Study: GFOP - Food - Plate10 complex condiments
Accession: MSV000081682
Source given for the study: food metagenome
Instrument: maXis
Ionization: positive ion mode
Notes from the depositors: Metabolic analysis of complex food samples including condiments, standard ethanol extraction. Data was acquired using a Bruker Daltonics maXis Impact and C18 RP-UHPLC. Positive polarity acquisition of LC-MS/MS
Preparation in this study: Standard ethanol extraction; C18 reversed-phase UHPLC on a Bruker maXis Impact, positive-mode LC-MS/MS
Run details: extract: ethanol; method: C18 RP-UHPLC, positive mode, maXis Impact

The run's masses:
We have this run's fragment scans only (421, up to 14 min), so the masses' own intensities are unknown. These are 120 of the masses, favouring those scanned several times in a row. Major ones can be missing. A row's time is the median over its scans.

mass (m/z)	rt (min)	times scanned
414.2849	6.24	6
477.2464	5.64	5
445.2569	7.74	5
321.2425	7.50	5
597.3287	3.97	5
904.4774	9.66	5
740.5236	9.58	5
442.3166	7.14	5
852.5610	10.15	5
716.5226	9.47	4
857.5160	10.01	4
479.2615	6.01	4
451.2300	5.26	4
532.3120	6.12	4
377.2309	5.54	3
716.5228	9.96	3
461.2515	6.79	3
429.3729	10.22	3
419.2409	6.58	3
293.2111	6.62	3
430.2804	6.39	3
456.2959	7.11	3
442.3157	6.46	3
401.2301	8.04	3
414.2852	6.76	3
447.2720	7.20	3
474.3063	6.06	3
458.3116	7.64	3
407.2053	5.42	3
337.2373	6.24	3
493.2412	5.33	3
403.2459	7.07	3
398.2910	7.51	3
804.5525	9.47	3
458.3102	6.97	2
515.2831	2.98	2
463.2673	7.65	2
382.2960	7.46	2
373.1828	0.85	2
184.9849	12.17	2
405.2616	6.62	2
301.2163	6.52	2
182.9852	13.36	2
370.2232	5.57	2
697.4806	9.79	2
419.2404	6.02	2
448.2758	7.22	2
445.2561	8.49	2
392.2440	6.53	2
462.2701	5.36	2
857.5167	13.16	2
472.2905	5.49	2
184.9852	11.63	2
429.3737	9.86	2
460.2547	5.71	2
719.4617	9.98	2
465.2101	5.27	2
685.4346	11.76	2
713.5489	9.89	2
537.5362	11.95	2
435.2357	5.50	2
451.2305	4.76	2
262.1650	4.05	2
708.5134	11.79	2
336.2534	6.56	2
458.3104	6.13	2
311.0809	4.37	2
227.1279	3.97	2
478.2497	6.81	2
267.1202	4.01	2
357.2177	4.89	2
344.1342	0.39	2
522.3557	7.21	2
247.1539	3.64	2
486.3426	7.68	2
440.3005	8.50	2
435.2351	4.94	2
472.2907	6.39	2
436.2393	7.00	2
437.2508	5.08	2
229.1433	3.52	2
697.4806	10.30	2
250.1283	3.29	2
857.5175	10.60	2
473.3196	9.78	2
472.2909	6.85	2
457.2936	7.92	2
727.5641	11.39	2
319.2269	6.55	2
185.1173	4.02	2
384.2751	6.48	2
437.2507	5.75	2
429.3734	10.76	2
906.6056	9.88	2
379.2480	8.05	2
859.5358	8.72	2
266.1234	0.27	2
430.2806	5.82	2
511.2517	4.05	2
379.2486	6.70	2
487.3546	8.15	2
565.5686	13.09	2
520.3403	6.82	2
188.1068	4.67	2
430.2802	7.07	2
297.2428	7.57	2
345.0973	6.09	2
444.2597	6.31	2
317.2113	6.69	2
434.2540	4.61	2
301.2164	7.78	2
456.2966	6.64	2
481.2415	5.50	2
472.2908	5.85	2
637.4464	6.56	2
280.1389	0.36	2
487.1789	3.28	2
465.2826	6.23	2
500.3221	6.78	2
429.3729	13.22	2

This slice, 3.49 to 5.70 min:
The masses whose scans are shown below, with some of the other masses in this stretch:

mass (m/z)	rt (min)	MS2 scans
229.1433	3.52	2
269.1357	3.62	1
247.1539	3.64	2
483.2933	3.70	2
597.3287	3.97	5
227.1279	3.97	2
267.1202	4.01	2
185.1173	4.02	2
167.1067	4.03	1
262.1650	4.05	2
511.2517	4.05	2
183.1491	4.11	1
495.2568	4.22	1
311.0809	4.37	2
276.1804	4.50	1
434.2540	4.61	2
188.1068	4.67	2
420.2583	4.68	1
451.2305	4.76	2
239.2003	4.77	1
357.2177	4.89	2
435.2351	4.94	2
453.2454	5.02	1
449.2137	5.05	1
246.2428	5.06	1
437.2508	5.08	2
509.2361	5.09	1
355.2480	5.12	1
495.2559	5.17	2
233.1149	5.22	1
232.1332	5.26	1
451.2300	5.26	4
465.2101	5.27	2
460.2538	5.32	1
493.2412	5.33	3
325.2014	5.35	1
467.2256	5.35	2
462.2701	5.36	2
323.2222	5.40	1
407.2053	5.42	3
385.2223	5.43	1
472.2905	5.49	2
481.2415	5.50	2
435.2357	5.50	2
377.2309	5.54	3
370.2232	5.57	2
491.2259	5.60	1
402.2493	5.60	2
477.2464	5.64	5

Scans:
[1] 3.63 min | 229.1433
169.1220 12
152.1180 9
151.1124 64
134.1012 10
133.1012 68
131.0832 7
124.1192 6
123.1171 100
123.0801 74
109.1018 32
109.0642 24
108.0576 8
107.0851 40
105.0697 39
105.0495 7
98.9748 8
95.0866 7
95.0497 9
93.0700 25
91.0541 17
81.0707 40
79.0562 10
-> Likely formula C12H20O4 ([M+H]+, ion C12H21O4+). Confidence 0.93.
Peak formulas, by exact mass:
81.0707 C6H9+
91.0541 C7H7+
93.0700 C7H9+
95.0497 C6H7O+
105.0697 C8H9+
107.0851 C8H11+
109.0642 C7H9O+
109.1018 C8H13+
123.0801 C8H11O+
169.1220 C10H17O2+

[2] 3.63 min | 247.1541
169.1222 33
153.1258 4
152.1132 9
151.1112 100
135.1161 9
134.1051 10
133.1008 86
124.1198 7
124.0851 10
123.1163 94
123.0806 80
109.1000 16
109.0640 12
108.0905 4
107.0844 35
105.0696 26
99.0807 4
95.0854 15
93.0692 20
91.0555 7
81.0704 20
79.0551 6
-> Likely formula C12H22O5 ([M+H]+, ion C12H23O5+). Confidence 0.92.
Peak formulas, by exact mass:
79.0551 C6H7+
81.0704 C6H9+
93.0692 C7H9+
95.0854 C7H11+
105.0696 C8H9+
109.0640 C7H9O+
123.0806 C8H11O+
169.1222 C10H17O2+

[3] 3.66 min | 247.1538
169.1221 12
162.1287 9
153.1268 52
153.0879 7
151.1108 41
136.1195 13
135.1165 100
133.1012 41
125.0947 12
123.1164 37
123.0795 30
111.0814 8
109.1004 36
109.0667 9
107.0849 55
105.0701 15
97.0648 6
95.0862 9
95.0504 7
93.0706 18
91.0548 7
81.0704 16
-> Likely formula C12H22O5 ([M+H]+, ion C12H23O5+). Confidence 0.90.
Peak formulas, by exact mass:
81.0704 C6H9+
91.0548 C7H7+
93.0706 C7H9+
95.0862 C7H11+
97.0648 C6H9O+
105.0701 C8H9+
107.0849 C8H11+
109.1004 C8H13+
123.0795 C8H11O+
169.1221 C10H17O2+

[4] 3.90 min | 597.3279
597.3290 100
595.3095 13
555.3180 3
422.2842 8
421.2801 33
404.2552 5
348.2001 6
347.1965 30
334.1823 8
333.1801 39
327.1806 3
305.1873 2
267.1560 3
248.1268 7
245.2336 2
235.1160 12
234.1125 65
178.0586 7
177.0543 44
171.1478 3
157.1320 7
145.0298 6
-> Likely formula C32H44N4O7 ([M+H]+, ion C32H45N4O7+). Confidence 0.98.
Ranked candidates for C32H44N4O7 [M+H]+:
COc1cc(C=CC(=O)NCCCNCCCCN(CCCNC(C)=O)C(=O)C=Cc2ccc(O)c(OC)c2)ccc1O (in silico), p=0.07
COc1cc(C=CC(=O)NCCCNCCCCN(CCCNC(=O)C=Cc2ccc(O)c(OC)c2)C(C)=O)ccc1O (in silico), p=0.05
none of these, p=0.88
Peak formulas, by exact mass:
177.0543 C10H9O3+
234.1125 C13H16NO3+
267.1560 C10H23N2O6+
333.1801 C18H25N2O4+
347.1965 C19H27N2O4+
404.2552 C22H34N3O4+
421.2801 C22H37N4O4+
555.3180 C30H43N4O6+
597.3290 precursor

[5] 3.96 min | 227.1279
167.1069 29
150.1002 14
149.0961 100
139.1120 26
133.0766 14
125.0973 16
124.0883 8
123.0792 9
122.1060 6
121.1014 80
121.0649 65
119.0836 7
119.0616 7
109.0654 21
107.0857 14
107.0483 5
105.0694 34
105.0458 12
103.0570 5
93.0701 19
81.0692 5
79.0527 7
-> Likely formula C12H18O4 ([M+H]+, ion C12H19O4+). Confidence 0.98.
Peak formulas, by exact mass:
81.0692 C6H9+
93.0701 C7H9+
105.0694 C8H9+
107.0483 C7H7O+
107.0857 C8H11+
109.0654 C7H9O+
121.0649 C8H9O+
139.1120 C9H15O+
149.0961 C10H13O+
167.1069 C10H15O2+

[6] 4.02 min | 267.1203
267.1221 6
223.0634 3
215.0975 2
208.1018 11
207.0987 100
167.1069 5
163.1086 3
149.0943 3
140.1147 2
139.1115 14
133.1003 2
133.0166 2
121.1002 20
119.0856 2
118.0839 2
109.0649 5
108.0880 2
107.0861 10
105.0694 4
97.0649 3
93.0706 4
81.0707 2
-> Likely formula C12H20O5 ([M+Na]+, ion C12H20NaO5+). Confidence 0.94.
Peak formulas, by exact mass:
107.0861 C8H11+
109.0649 C7H9O+
139.1115 C9H15O+
167.1069 C10H15O2+
207.0987 C10H16NaO3+
267.1221 precursor

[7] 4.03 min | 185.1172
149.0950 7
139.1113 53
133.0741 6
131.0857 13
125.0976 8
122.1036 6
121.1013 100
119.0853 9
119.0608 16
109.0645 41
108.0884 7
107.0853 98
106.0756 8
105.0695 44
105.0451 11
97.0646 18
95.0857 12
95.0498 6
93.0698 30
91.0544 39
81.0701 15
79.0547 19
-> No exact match. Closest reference: Loliolide, CC1(C)CC(O)CC2(C)OC(=O)C=C12 ([M+H]+ 197.1172), shifted by -12.0000 (-C). 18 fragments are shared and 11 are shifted. Ion C10H17O3+, neutral C10H16O3. Treat the relationship as a lead only.
Peak formulas, by exact mass:
79.0547 C6H7+
81.0701 C6H9+
91.0544 C7H7+
93.0698 C7H9+
95.0498 C6H7O+
95.0857 C7H11+
97.0646 C6H9O+
105.0695 C8H9+
107.0853 C8H11+
109.0645 C7H9O+
119.0853 C9H11+
131.0857 C10H11+
139.1113 C9H15O+
149.0950 C10H13O+

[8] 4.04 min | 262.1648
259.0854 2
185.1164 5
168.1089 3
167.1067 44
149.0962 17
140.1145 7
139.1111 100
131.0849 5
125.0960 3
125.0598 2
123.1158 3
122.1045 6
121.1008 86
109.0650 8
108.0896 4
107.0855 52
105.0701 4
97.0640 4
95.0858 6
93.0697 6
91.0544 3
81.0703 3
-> Elutes with scan 6, and the two masses fit one molecule, C12H20O5, as [M+Na]+ there and [M+NH4]+ here. So this ion is probably C12H24NO5+.
Peak formulas, by exact mass:
93.0697 C7H9+
95.0858 C7H11+
97.0640 C6H9O+
105.0701 C8H9+
107.0855 C8H11+
109.0650 C7H9O+
131.0849 C10H11+
139.1111 C9H15O+
149.0962 C10H13O+
167.1067 C10H15O2+
185.1164 C10H17O3+

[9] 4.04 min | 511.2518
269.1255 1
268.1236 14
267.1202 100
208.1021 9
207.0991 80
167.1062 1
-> Comes out with scan 6, and together they fit one molecule, C12H20O5, as [M+Na]+ there and [2M+Na]+ here. That would make the ion C24H40NaO10+.
Peak formulas, by exact mass:
207.0991 C10H16NaO3+
267.1202 C12H20NaO5+

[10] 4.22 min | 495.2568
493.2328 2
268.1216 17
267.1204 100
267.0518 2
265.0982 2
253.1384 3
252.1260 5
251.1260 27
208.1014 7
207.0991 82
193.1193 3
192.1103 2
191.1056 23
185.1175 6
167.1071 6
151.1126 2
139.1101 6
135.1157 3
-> Likely formula C24H40O9 ([M+Na]+, ion C24H40NaO9+). Confidence 0.94.
Peak formulas, by exact mass:
139.1101 C7H16NaO+
167.1071 C10H15O2+
185.1175 C10H17O3+
191.1056 C12H15O2+
207.0991 C10H16NaO3+
267.1204 C12H20NaO5+

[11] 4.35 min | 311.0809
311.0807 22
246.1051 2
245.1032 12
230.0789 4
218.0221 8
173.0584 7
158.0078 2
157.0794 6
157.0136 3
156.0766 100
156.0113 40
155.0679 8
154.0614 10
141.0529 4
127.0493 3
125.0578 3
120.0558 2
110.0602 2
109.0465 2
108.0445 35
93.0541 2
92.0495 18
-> [M+H]+ of C12H14N4O4S, probably Sulfadimethoxine, COc1cc(NS(=O)(=O)c2ccc(N)cc2)nc(OC)n1. Confidence 0.79. Class: Benzene and substituted derivatives.
Ranked candidates for C12H14N4O4S [M+H]+:
Sulfadimethoxine, COc1cc(NS(=O)(=O)c2ccc(N)cc2)nc(OC)n1, p=0.79
sulphamoprine, COc1cc(OC)nc(NS(=O)(=O)c2ccc(N)cc2)n1, p=0.09
Sulfadoxine, COc1ncnc(NS(=O)(=O)c2ccc(N)cc2)c1OC, p=0.05
none of these, p=0.07
Peak formulas, by exact mass:
92.0495 C6H6N+ from *c1ccc(N)cc1
108.0445 C6H6NO+
154.0614 C6H8N3O2+ from *Nc1cc(OC)nc(OC)n1
156.0113 C6H6NO2S+ from *S(=O)(=O)c1ccc(N)cc1
156.0766 C6H10N3O2+ from *Nc1cc(OC)nc(OC)n1
218.0221 C6H8N3O4S+ from *S(=O)(=O)Nc1cc(OC)nc(OC)n1
245.1032 C12H13N4O2+
311.0807 precursor

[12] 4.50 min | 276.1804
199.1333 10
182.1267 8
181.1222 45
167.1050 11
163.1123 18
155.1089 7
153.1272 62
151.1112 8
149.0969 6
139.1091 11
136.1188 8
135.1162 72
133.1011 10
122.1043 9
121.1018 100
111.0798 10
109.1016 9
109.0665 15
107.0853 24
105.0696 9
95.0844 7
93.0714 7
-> Likely formula C13H22O5 ([M+NH4]+, ion C13H26NO5+). Confidence 0.98.
Peak formulas, by exact mass:
105.0696 C8H9+
107.0853 C8H11+
109.1016 C8H13+
111.0798 C7H11O+
149.0969 C10H13O+
163.1123 C11H15O+
181.1222 C11H17O2+
199.1333 C11H19O3+

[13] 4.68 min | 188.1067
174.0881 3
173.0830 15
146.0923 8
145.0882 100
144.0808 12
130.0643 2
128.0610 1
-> Likely formula C12H13NO ([M+H]+, ion C12H14NO+). Confidence 0.96.
Peak formulas, by exact mass:
144.0808 C10H10N+
145.0882 C10H11N+•
173.0830 C11H11NO+•

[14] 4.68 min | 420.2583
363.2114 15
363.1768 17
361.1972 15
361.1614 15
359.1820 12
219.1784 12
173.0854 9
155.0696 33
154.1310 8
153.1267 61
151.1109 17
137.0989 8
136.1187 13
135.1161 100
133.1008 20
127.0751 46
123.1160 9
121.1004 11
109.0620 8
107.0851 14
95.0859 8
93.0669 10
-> Likely formula C20H34O8 ([M+NH4]+, ion C20H38NO8+). Confidence 0.96.
Peak formulas, by exact mass:
95.0859 C7H11+
107.0851 C8H11+
127.0751 C7H11O2+
155.0696 C8H11O3+

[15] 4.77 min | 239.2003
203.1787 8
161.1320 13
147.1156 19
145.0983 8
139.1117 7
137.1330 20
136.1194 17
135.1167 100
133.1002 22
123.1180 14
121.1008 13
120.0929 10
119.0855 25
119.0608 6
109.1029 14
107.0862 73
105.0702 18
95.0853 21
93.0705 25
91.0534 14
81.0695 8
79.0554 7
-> The ion is C15H27O2+. Confidence 1.00.
Peak formulas, by exact mass:
81.0695 C6H9+
91.0534 C7H7+
93.0705 C7H9+
95.0853 C7H11+
105.0702 C8H9+
107.0862 C8H11+
119.0855 C9H11+
120.0929 C9H12+•
137.1330 C10H17+
139.1117 C9H15O+
161.1320 C12H17+
203.1787 C15H23+

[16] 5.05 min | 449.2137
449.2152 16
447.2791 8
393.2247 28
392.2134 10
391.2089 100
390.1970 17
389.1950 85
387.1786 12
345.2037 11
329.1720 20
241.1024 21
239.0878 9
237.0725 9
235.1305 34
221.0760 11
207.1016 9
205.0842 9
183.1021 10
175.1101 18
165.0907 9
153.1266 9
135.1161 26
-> Likely formula C22H34O8 ([M+Na]+, ion C22H34NaO8+). Confidence 0.97.
Peak formulas, by exact mass:
165.0907 C10H13O2+
175.1101 C10H16NaO+
183.1021 C10H15O3+
205.0842 C10H14NaO3+
207.1016 C12H15O3+
235.1305 C12H20NaO3+
237.0725 C10H14NaO5+
239.0878 C10H16NaO5+
241.1024 C19H13+
329.1720 C18H26NaO4+
449.2152 precursor

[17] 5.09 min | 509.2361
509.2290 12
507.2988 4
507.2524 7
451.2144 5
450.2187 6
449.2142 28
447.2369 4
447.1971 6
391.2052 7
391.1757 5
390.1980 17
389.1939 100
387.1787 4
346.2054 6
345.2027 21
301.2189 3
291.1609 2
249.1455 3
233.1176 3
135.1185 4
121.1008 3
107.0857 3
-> Likely formula C24H38O10 ([M+Na]+, ion C24H38NaO10+). Confidence 0.94.
Peak formulas, by exact mass:
345.2027 C19H30NaO4+
391.1757 C21H27O7+
447.1971 C22H32NaO8+
447.2369 C23H36NaO7+
449.2142 C22H34NaO8+

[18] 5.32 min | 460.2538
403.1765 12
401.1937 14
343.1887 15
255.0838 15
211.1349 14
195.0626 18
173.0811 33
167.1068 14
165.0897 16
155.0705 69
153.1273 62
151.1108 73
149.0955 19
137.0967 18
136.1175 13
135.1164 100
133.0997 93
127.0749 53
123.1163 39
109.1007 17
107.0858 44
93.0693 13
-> Likely formula C22H34O9 ([M+NH4]+, ion C22H38NO9+). Confidence 0.94.
Peak formulas, by exact mass:
93.0693 C7H9+
107.0858 C8H11+
109.1007 C8H13+
127.0749 C7H11O2+
137.0967 C9H13O+
149.0955 C10H13O+
155.0705 C8H11O3+
167.1068 C10H15O2+
173.0811 C8H13O4+
211.1349 C15H17N+•
343.1887 C21H27O4+

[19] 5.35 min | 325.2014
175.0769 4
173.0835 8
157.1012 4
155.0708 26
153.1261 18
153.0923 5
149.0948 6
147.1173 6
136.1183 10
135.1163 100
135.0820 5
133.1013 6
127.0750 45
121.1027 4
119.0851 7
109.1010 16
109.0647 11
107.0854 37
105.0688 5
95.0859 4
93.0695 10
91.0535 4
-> Likely formula C18H28O5 ([M+H]+, ion C18H29O5+). Confidence 0.78.
Peak formulas, by exact mass:
93.0695 C7H9+
105.0688 C8H9+
107.0854 C8H11+
109.0647 C7H9O+
109.1010 C8H13+
119.0851 C9H11+
127.0750 C7H11O2+
147.1173 C11H15+
155.0708 C8H11O3+

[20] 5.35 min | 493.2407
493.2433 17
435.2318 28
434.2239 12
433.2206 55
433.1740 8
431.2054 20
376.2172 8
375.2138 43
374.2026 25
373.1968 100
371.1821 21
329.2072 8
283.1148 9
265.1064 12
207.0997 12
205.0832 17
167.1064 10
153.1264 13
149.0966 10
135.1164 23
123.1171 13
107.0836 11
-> Likely formula C24H38O9 ([M+Na]+, ion C24H38NaO9+). Confidence 0.96.
Peak formulas, by exact mass:
149.0966 C10H13O+
167.1064 C10H15O2+
205.0832 C10H14NaO3+
207.0997 C10H16NaO3+
265.1064 C14H17O5+
283.1148 C12H20NaO6+
329.2072 C19H30NaO3+
371.1821 C20H28NaO5+
373.1968 C20H30NaO5+
375.2138 C20H32NaO5+
493.2433 precursor

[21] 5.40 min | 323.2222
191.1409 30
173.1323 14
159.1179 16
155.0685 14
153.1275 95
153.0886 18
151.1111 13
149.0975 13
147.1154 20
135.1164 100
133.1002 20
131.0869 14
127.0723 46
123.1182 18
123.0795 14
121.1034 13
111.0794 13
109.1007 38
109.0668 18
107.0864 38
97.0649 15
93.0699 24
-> Likely formula C19H30O4 ([M+H]+, ion C19H31O4+). Confidence 0.81.
Peak formulas, by exact mass:
93.0699 C7H9+
97.0649 C6H9O+
107.0864 C8H11+
109.1007 C8H13+
111.0794 C7H11O+
123.0795 C8H11O+
173.1323 C13H17+

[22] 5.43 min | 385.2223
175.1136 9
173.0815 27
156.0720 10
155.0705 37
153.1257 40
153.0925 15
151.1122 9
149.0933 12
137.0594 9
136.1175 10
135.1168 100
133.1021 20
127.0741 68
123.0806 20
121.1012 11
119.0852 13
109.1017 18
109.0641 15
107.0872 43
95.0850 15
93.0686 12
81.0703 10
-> Likely formula C20H32O7 ([M+H]+, ion C20H33O7+). Confidence 0.82.
Peak formulas, by exact mass:
81.0703 C6H9+
95.0850 C7H11+
109.0641 C7H9O+
109.1017 C8H13+
119.0852 C9H11+
123.0806 C8H11O+
137.0594 C8H9O2+
155.0705 C8H11O3+
173.0815 C8H13O4+

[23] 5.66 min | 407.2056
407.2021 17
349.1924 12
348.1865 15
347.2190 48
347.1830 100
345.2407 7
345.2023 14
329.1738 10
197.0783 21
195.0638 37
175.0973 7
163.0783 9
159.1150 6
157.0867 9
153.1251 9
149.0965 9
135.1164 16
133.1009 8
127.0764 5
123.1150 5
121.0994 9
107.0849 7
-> This mass peaks at the same time as that of scan 22, and together they fit one molecule, C20H32O7, as [M+H]+ there and [M+Na]+ here. That would make the ion C20H32NaO7+.
Peak formulas, by exact mass:
107.0849 C8H11+
149.0965 C10H13O+
157.0867 C8H13O3+
175.0973 C8H15O4+
197.0783 C8H14NaO4+
345.2023 C19H30NaO4+
347.1830 C18H28NaO5+

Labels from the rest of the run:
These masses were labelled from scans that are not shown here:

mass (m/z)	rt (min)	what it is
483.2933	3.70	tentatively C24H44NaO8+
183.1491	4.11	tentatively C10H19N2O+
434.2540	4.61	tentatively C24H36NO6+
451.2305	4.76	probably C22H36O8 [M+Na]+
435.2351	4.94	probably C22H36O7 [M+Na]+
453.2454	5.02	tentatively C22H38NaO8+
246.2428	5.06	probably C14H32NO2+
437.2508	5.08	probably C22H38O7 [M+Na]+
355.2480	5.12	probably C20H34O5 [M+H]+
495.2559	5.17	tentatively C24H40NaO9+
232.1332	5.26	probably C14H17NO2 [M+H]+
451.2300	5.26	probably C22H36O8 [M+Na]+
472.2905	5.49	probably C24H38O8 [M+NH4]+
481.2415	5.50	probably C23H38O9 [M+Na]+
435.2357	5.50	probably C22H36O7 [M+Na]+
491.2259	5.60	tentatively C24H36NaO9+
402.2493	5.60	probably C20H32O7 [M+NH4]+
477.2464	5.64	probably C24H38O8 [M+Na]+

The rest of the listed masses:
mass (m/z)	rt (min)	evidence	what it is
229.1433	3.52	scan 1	probably C12H20O4 [M+H]+
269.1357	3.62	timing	probably [M+Na]+ of the molecule that gives 247.1539 (C12H22O5)
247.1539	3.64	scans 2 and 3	probably C12H22O5 [M+H]+
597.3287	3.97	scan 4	probably C32H44N4O7 [M+H]+
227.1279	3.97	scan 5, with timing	probably [M+H-H2O]+ of the molecule that gives 262.1650 (C12H20O5)
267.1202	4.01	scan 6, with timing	probably [M+Na]+ of the molecule that gives 262.1650 (C12H20O5)
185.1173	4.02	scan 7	probably C10H16O3 [M+H]+
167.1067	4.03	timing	probably [M+H-H2O]+ of the molecule that gives 185.1173 (C10H16O3)
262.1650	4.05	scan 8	probably C12H20O5 [M+NH4]+
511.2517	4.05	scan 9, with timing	probably [2M+Na]+ of the molecule that gives 262.1650 (C12H20O5)
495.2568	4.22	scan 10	probably C24H40O9 [M+Na]+
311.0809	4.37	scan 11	likely Sulfadimethoxine, C12H14N4O4S [M+H]+, often an added standard
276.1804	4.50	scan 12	probably C13H22O5 [M+NH4]+
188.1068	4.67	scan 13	probably C12H13NO [M+H]+
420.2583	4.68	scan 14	probably C20H34O8 [M+NH4]+
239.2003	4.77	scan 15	C15H27O2+
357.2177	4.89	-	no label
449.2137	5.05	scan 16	probably C22H34O8 [M+Na]+
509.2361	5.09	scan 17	probably C24H38O10 [M+Na]+
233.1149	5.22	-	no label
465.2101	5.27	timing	probably [M+Na]+ of the molecule that gives 460.2538 (C22H34O9)
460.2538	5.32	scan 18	probably C22H34O9 [M+NH4]+
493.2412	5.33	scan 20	probably C24H38O9 [M+Na]+
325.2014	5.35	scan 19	probably C18H28O5 [M+H]+
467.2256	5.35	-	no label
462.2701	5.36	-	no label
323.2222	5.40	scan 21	probably C19H30O4 [M+H]+
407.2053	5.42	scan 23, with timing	probably [M+Na]+ of the molecule that gives 385.2223 (C20H32O7)
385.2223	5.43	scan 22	probably C20H32O7 [M+H]+
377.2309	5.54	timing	probably [M+H-2H2O]+ of the molecule that gives 435.2357 (C22H36O7)
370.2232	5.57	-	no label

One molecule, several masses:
- At 3.64 min, 2 masses probably come from one molecule, C12H22O5: 247.1539 [M+H]+ and 269.1357 [M+Na]+.
- At 4.02 min, 2 masses probably come from one molecule, C10H16O3: 185.1173 [M+H]+ and 167.1067 [M+H-H2O]+.
- At 4.05 min, 4 masses probably come from one molecule, C12H20O5: 262.1650 [M+NH4]+, 267.1202 [M+Na]+, 227.1279 [M+H-H2O]+ and 511.2517 [2M+Na]+.
- At 5.32 min, 2 masses probably come from one molecule, C22H34O9: 460.2538 [M+NH4]+ and 465.2101 [M+Na]+.
- At 5.43 min, 2 masses probably come from one molecule, C20H32O7: 385.2223 [M+H]+ and 407.2053 [M+Na]+.
- At 5.50 min, 2 masses probably come from one molecule, C22H36O7: 435.2357 [M+Na]+ and 377.2309 [M+H-2H2O]+.